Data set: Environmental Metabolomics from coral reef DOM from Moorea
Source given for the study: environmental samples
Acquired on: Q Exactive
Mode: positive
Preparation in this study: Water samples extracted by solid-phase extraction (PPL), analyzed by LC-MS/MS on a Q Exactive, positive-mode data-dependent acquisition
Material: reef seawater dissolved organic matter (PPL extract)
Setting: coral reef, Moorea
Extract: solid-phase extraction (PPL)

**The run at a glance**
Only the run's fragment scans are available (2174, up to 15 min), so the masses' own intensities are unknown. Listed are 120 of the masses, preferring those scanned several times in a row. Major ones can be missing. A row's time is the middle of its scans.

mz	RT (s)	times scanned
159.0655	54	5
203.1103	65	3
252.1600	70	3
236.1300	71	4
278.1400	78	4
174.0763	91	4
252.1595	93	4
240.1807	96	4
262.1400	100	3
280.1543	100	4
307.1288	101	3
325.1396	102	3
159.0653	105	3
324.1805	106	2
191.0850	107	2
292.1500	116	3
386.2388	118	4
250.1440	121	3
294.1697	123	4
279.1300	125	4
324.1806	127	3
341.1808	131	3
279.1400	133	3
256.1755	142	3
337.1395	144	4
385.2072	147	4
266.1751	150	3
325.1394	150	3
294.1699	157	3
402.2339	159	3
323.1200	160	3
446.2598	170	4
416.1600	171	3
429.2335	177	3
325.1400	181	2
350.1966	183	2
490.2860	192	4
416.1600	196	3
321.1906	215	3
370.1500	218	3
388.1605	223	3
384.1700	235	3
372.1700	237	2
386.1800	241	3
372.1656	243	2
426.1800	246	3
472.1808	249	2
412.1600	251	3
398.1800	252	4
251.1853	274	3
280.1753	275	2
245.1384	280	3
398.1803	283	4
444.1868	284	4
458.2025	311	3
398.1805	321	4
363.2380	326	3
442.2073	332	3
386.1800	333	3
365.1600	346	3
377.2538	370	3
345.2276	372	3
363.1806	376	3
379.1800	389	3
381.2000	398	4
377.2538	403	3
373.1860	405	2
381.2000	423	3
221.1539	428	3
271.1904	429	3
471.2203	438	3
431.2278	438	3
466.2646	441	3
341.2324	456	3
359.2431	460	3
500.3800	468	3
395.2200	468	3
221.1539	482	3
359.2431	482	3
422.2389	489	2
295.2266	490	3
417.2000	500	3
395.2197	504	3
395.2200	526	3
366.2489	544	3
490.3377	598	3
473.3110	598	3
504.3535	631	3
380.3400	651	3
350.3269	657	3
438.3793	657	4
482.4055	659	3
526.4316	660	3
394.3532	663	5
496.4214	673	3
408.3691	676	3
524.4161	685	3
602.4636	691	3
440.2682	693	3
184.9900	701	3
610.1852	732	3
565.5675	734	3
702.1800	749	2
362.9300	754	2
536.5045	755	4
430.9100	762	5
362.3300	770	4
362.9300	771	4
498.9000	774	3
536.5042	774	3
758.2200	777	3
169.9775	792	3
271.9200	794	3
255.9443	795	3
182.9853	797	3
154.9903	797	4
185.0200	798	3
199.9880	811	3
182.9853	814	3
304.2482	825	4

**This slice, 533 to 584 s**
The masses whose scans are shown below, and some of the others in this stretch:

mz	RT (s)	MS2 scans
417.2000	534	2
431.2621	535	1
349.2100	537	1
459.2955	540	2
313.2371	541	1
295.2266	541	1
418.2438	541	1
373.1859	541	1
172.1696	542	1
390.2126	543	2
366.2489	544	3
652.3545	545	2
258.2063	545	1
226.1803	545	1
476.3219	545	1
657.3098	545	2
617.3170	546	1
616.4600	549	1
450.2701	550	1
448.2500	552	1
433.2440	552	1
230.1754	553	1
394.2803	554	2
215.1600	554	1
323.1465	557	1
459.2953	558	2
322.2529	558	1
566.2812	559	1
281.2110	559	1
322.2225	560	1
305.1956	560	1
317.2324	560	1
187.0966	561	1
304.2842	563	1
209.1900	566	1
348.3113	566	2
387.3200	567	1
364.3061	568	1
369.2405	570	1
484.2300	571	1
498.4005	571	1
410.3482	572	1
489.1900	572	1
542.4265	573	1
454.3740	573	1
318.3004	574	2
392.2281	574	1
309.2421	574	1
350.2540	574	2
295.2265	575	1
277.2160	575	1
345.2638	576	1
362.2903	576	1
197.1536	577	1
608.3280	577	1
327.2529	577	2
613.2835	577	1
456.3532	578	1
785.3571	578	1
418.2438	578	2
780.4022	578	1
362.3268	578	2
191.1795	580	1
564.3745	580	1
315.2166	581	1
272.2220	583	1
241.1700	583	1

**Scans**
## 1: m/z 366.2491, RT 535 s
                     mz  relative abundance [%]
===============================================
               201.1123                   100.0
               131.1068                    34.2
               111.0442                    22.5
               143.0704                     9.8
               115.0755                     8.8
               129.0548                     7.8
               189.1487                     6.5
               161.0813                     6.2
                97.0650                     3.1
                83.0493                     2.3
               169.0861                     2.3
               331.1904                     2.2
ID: Assigned ions: 201.1123 C10H17O4+, 131.1068 C7H15O2+. Likely formula C17H32O7 ([M+NH4]+, ion C17H36NO7+).

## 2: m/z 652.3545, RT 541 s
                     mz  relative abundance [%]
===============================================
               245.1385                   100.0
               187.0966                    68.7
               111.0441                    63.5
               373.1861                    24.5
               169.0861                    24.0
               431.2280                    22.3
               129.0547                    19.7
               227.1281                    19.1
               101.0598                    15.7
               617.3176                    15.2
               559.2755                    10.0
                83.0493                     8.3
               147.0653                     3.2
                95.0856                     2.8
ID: Likely formula C30H50O14 ([M+NH4]+, ion C30H54NO14+).

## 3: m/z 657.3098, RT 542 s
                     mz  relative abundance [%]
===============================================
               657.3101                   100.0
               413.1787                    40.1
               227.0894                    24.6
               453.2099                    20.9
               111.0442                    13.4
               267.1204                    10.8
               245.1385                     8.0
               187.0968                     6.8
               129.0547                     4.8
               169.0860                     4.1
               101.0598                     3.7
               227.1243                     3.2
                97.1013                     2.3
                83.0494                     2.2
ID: Comes out with scan 2, and together they fit one molecule, C30H50O14, as [M+NH4]+ there and [M+Na]+ here. So this ion is probably C30H50NaO14+.

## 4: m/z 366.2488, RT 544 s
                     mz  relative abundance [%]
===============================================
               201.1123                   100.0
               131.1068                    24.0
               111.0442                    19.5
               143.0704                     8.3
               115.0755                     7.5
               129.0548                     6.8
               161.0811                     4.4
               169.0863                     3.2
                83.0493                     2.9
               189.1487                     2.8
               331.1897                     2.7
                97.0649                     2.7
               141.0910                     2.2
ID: Peaks explained: 201.1123 C10H17O4+, 143.0704 C7H11O3+, 131.1068 C7H15O2+, 129.0548 C6H9O3+, 115.0755 C6H11O2+, 111.0442 C6H7O2+. Likely formula C17H32O7 ([M+NH4]+, ion C17H36NO7+).

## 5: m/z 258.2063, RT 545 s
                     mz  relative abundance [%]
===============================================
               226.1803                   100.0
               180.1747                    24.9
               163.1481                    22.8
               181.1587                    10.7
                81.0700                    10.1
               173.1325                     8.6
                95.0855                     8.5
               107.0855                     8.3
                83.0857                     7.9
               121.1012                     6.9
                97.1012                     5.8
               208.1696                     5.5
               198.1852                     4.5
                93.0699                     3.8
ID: Assigned product ions: 226.1803 C13H24NO2+, 180.1747 C12H22N+. Composition C14H28NO3+; not identified further.

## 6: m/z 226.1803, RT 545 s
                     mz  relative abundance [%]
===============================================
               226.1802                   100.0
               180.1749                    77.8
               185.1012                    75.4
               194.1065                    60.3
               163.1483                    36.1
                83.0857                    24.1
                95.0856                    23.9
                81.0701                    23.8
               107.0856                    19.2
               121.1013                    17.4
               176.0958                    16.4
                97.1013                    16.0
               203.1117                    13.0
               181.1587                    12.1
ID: Assigned product ions: 180.1749 C12H22N+, 163.1483 C12H19+, 107.0856 C8H11+, 95.0856 C7H11+, 83.0857 C6H11+, 81.0701 C6H9+. Composition C13H24NO2+; not identified further.

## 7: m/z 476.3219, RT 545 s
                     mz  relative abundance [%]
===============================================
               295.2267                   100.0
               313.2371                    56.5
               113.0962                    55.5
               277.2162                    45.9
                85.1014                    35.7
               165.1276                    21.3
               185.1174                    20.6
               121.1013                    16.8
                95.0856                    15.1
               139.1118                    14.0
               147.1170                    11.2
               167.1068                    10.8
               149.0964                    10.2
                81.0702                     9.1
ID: Assigned product ions: 313.2371 C18H33O4+, 295.2267 C18H31O3+, 185.1174 C10H17O3+, 165.1276 C11H17O+, 113.0962 C7H13O+, 85.1014 C6H13+. Likely formula C24H42O8 ([M+NH4]+, ion C24H46NO8+).

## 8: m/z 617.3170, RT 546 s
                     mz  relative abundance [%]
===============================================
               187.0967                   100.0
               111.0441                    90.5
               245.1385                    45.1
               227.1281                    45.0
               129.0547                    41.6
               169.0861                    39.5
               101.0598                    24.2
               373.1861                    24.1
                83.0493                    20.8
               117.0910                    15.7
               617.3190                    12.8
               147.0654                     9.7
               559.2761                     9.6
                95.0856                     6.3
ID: Comes out with scan 2, and the two masses fit one molecule, C30H50O14, as [M+NH4]+ there and [M+H-H2O]+ here. The ion is then C30H49O13+.

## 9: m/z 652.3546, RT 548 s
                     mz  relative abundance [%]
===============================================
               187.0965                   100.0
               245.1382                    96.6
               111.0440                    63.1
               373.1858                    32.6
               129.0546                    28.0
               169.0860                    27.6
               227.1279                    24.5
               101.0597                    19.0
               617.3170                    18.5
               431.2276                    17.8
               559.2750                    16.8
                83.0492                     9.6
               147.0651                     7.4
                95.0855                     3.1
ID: Likely formula C30H50O14 ([M+NH4]+, ion C30H54NO14+). Class: Carboxylic acids and derivatives.

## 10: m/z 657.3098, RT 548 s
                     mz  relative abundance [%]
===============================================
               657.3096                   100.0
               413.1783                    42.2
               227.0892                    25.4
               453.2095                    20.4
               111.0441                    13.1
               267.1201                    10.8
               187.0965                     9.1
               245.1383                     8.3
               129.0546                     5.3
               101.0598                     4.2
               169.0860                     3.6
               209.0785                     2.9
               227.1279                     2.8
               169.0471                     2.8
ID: Elutes with scan 2, and the two masses fit one molecule, C30H50O14, as [M+NH4]+ there and [M+Na]+ here. The ion is then C30H50NaO14+.

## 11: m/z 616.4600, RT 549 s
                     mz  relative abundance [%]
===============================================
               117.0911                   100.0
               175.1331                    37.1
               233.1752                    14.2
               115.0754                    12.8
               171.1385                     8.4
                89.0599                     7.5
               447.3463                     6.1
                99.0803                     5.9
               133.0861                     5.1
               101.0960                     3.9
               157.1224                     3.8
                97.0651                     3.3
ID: Small ions: 171.1385 C10H19O2+, 117.0911 C6H13O2+, 115.0754 C6H11O2+, 99.0803 C6H11O+, 89.0599 C4H9O2+. Ranked ion formulas (unconfirmed): C34H66NO6S+ 0.26.

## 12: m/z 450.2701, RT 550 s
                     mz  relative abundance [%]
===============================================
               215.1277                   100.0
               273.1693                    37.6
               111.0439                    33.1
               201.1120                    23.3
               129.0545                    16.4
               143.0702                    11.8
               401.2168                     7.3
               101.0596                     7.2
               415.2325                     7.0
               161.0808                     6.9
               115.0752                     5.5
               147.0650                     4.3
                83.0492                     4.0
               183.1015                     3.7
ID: Peaks explained: 273.1693 C14H25O5+, 215.1277 C11H19O4+, 201.1120 C10H17O4+, 143.0702 C7H11O3+, 129.0545 C6H9O3+, 111.0439 C6H7O2+. Likely formula C21H36O9 ([M+NH4]+, ion C21H40NO9+).

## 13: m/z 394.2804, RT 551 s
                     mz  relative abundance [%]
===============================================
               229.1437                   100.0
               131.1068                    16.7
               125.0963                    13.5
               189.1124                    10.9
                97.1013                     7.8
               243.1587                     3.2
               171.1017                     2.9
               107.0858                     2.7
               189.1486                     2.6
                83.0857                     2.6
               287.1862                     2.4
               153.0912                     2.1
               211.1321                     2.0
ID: Small ions: 131.1068 C7H15O2+, 125.0963 C8H13O+, 97.1013 C7H13+. Ranked ion formulas (unconfirmed): C19H40NO7+ 0.09.

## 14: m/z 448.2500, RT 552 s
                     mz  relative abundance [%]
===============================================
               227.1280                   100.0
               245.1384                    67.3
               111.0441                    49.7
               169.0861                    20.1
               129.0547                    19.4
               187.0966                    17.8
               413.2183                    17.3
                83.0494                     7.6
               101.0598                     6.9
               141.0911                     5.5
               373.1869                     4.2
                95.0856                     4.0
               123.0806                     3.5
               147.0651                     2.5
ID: Small ions: 169.0861 C9H13O3+, 129.0547 C6H9O3+, 111.0441 C6H7O2+, 101.0598 C5H9O2+, 83.0494 C5H7O+.

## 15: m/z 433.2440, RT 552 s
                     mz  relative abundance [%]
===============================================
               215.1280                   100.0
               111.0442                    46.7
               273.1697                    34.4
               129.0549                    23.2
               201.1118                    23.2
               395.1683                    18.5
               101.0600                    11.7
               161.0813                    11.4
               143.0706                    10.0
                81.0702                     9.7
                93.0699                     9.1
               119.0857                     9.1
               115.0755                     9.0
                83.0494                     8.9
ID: Elutes with scan 12, and the two masses fit one molecule, C21H36O9, as [M+NH4]+ there and [M+H]+ here. So this ion is probably C21H37O9+.

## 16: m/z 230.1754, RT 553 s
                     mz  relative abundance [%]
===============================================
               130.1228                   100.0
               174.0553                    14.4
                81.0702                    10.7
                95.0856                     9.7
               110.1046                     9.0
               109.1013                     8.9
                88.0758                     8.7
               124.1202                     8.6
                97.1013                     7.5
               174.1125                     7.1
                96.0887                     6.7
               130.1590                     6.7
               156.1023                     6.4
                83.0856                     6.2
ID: Small ions: 130.1228 C7H16NO+, 109.1013 C8H13+, 95.0856 C7H11+, 88.0758 C4H10NO+, 81.0702 C6H9+. Ranked ion formulas (unconfirmed): C12H24NO3+ 0.62. If right, neutral C12H23NO3, [M+H]+. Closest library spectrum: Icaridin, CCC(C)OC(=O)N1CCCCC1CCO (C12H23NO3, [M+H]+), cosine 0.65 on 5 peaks; too weak to name it.

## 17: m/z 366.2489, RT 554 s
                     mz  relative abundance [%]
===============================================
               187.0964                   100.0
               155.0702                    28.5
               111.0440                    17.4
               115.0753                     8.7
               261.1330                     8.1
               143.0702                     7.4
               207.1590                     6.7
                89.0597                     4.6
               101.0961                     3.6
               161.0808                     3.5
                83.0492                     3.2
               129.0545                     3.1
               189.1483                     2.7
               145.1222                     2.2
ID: Peaks explained: 187.0964 C9H15O4+, 155.0702 C8H11O3+. Likely formula C17H32O7 ([M+NH4]+, ion C17H36NO7+).
Candidates for C17H32O7 [M+NH4]+, with the chance of each: 15% CCCCOCCOCCOCCOC(=O)CCCCC(=O)OC (in silico); 85% not listed

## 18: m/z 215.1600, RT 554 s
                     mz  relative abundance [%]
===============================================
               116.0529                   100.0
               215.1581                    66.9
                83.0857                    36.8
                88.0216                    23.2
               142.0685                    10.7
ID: Assigned ions: 116.0529 C5H10NS+, 83.0857 C6H11+. Likely formula C11H22N2S ([M+H]+, ion C11H23N2S+).

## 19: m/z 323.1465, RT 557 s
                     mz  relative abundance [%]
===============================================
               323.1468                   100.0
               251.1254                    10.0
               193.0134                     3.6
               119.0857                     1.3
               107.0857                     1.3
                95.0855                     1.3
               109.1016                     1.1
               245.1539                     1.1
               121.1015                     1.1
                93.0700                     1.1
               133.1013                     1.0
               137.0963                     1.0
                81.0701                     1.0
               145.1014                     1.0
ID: Ion formula probably C15H24NaO6+. This scan alone may not settle the call.

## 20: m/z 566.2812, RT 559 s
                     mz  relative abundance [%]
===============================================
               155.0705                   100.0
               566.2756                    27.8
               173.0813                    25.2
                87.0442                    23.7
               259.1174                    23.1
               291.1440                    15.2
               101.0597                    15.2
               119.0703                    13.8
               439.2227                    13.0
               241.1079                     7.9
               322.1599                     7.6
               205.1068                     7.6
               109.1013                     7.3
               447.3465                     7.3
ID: Assigned ions: 173.0813 C8H13O4+, 155.0705 C8H11O3+, 87.0442 C4H7O2+. Likely formula C25H40O13 ([M+NH4]+, ion C25H44NO13+).

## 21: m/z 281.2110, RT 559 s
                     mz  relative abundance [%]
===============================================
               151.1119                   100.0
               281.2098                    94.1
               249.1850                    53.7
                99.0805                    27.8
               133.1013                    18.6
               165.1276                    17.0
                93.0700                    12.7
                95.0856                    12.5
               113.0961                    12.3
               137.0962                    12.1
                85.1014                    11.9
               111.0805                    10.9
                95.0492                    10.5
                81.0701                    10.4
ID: Peaks explained: 249.1850 C16H25O2+, 165.1276 C11H17O+, 151.1119 C10H15O+, 133.1013 C10H13+. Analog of Methyl jasmonate (CCC=CCC1C(=O)CCC1CC(=O)OC); mass difference +56.0626, +C4H8. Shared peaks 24, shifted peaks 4. Formula C17H28O3, [M+H]+. The scaffold is a hypothesis.

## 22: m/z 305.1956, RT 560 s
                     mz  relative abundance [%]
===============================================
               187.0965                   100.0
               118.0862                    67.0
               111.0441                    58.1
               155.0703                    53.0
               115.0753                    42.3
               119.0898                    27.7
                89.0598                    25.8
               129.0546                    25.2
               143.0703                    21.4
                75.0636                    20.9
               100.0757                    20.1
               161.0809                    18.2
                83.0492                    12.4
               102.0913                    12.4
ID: Fragment formulas: 187.0965 C9H15O4+, 155.0703 C8H11O3+, 115.0753 C6H11O2+, 111.0441 C6H7O2+. Likely formula C15H28O6 ([M+H]+, ion C15H29O6+).

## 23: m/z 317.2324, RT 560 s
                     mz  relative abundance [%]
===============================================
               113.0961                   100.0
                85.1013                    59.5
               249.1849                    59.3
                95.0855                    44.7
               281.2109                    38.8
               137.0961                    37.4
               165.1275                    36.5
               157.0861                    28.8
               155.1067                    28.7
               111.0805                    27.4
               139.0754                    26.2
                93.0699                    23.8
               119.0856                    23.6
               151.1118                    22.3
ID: Fragment formulas: 281.2109 C17H29O3+, 249.1849 C16H25O2+, 137.0961 C9H13O+, 113.0961 C7H13O+, 95.0855 C7H11+, 85.1013 C6H13+. Likely formula C17H32O5 ([M+H]+, ion C17H33O5+).

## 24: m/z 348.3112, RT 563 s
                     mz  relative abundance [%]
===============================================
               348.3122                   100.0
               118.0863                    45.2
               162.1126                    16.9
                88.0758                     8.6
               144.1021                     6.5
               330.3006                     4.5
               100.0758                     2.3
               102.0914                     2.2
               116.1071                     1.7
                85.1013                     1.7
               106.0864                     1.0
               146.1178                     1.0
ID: Assigned product ions: 162.1126 C7H16NO3+, 118.0863 C5H12NO2+. Likely formula C19H41NO4 ([M+H]+, ion C19H42NO4+). Class: Organooxygen compounds.
Candidates for C19H41NO4 [M+H]+, with the chance of each: 47% 1-[bis(2-hydroxyethyl)amino]-3-dodecoxypropan-2-ol, CCCCCCCCCCCCOCC(O)CN(CCO)CCO; 53% not listed

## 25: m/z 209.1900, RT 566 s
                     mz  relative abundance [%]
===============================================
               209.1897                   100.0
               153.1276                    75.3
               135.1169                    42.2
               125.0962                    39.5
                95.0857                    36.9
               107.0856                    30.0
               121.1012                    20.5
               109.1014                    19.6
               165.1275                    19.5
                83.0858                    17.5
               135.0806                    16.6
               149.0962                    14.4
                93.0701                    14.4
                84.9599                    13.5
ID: Peaks explained: 153.1276 C10H17O+, 135.1169 C10H15+, 125.0962 C8H13O+, 121.1012 C9H13+, 107.0856 C8H11+, 95.0857 C7H11+. Composition C14H25O+; not identified further.

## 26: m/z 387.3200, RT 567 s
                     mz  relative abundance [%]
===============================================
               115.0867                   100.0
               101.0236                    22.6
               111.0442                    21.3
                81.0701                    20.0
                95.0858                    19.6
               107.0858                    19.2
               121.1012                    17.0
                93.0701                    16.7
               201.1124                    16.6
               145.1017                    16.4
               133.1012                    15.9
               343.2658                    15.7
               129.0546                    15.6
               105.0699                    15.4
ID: Assigned product ions: 115.0867 C5H11N2O+, 111.0442 C6H7O2+, 101.0236 C4H5O3+, 81.0701 C6H9+. Likely formula C21H42N2O4 ([M+H]+, ion C21H43N2O4+).

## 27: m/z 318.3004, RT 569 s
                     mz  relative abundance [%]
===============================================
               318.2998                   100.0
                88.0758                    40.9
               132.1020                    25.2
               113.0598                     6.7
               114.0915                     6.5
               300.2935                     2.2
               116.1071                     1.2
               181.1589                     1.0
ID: Fragment formulas: 132.1020 C6H14NO2+, 113.0598 C6H9O2+, 88.0758 C4H10NO+. Composition C18H40NO3+; not identified further.

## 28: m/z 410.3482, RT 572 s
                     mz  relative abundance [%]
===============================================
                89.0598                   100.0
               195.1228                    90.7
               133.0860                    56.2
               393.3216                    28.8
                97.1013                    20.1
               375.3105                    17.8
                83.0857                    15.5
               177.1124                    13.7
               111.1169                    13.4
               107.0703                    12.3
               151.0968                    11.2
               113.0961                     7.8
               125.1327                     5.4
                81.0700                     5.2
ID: Fragments: 393.3216 C21H45O6+, 195.1228 C8H19O5+, 97.1013 C7H13+. Likely formula C21H44O6 ([M+NH4]+, ion C21H48NO6+).

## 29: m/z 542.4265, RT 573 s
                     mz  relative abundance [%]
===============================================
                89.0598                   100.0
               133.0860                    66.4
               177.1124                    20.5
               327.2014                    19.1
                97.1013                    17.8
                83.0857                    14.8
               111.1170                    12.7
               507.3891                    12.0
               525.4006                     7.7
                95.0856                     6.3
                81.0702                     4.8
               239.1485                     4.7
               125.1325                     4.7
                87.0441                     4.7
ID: Fragments: 177.1124 C8H17O4+, 133.0860 C6H13O3+, 89.0598 C4H9O2+. Likely formula C27H56O9 ([M+NH4]+, ion C27H60NO9+).

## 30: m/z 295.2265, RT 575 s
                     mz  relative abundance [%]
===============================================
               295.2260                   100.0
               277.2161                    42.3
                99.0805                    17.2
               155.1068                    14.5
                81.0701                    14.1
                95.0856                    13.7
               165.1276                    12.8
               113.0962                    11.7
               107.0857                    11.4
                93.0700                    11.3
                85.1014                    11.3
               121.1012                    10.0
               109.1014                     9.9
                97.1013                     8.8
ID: Composition C18H31O3+; not identified further.

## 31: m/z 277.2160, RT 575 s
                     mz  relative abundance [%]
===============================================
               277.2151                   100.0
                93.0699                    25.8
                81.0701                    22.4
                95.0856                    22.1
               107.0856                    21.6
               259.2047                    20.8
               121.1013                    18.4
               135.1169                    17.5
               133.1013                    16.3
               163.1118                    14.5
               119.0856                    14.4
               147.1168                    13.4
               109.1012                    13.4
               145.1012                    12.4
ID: Composition C18H29O2+; not identified further.

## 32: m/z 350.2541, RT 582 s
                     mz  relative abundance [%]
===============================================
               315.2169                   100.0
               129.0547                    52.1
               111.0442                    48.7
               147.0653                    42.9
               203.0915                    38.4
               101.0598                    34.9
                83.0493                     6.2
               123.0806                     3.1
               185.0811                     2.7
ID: Peaks explained: 315.2169 C17H31O5+, 129.0547 C6H9O3+, 111.0442 C6H7O2+. Likely formula C17H32O6 ([M+NH4]+, ion C17H36NO6+).

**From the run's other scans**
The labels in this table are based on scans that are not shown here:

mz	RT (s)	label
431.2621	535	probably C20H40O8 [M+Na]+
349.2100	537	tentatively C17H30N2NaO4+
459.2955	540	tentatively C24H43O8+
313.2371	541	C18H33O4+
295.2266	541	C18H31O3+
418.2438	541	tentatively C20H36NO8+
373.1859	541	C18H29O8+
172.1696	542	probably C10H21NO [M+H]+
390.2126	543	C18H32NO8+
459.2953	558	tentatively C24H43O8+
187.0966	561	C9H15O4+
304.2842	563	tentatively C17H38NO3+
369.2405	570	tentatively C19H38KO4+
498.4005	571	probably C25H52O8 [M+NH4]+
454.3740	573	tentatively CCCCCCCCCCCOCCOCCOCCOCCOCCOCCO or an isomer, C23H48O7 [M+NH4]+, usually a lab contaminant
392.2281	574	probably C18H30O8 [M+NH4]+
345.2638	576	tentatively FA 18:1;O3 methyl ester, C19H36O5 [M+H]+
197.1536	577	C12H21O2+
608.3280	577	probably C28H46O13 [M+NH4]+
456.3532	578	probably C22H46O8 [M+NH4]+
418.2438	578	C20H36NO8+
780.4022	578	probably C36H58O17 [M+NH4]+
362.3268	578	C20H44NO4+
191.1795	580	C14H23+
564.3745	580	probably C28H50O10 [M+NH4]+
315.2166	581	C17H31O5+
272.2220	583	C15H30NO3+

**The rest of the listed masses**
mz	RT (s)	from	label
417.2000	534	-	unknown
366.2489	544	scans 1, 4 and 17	probably C17H32O7 [M+NH4]+
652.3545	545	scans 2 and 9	probably C30H50O14 [M+NH4]+
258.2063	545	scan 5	C14H28NO3+
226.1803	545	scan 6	C13H24NO2+
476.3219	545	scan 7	probably C24H42O8 [M+NH4]+
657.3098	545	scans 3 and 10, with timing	probably [M+Na]+ of the molecule that gives 652.3545 (C30H50O14)
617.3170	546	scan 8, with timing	probably [M+H-H2O]+ of the molecule that gives 652.3545 (C30H50O14)
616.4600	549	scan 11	unknown
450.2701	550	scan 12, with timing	probably [M+NH4]+ of the molecule that gives 433.2440 (C21H36O9)
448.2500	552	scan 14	unknown
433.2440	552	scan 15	probably C21H36O9 [M+H]+
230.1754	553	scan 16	unknown
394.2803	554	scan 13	unknown
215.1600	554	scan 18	probably C11H22N2S [M+H]+
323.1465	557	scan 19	tentatively C15H24NaO6+
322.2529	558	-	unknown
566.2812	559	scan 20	probably C25H40O13 [M+NH4]+
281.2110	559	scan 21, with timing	probably [M+H-2H2O]+ of the molecule that gives 317.2324 (C17H32O5)
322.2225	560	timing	probably [M+NH4]+ of the molecule that gives 305.1956 (C15H28O6)
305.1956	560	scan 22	probably C15H28O6 [M+H]+
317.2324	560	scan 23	probably C17H32O5 [M+H]+
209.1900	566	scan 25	C14H25O+
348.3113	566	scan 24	probably C19H41NO4 [M+H]+
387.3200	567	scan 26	probably C21H42N2O4 [M+H]+
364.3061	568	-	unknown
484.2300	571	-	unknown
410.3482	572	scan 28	probably C21H44O6 [M+NH4]+
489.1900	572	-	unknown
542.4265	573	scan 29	probably C27H56O9 [M+NH4]+
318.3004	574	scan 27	C18H40NO3+
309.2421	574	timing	probably [M+H-2H2O]+ of the molecule that gives 345.2638 (tentatively FA 18:1;O3 methyl ester)
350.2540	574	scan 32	probably C17H32O6 [M+NH4]+
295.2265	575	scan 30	C18H31O3+
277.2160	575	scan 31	C18H29O2+
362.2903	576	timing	probably [M+NH4]+ of the molecule that gives 345.2638 (tentatively FA 18:1;O3 methyl ester)
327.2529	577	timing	probably [M+H-H2O]+ of the molecule that gives 345.2638 (tentatively FA 18:1;O3 methyl ester)
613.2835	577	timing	probably [M+Na]+ of the molecule that gives 608.3280 (C28H46O13)
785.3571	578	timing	probably [M+Na]+ of the molecule that gives 780.4022 (C36H58O17)
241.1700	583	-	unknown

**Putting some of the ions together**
- At 545 s, 3 masses probably come from one molecule, C30H50O14: 652.3545 [M+NH4]+, 657.3098 [M+Na]+ and 617.3170 [M+H-H2O]+.
- At 552 s, 2 masses probably come from one molecule, C21H36O9: 433.2440 [M+H]+ and 450.2701 [M+NH4]+.
- At 560 s, 2 masses probably come from one molecule, C15H28O6: 305.1956 [M+H]+ and 322.2225 [M+NH4]+.
- At 560 s, 2 masses probably come from one molecule, C17H32O5: 317.2324 [M+H]+ and 281.2110 [M+H-2H2O]+.
- At 576 s, 4 masses probably come from one molecule, tentatively FA 18:1;O3 methyl ester (C19H36O5): 345.2638 [M+H]+, 362.2903 [M+NH4]+, 327.2529 [M+H-H2O]+ and 309.2421 [M+H-2H2O]+.
- At 577 s, 2 masses probably come from one molecule, C28H46O13: 608.3280 [M+NH4]+ and 613.2835 [M+Na]+.
- At 578 s, 2 masses probably come from one molecule, C36H58O17: 780.4022 [M+NH4]+ and 785.3571 [M+Na]+.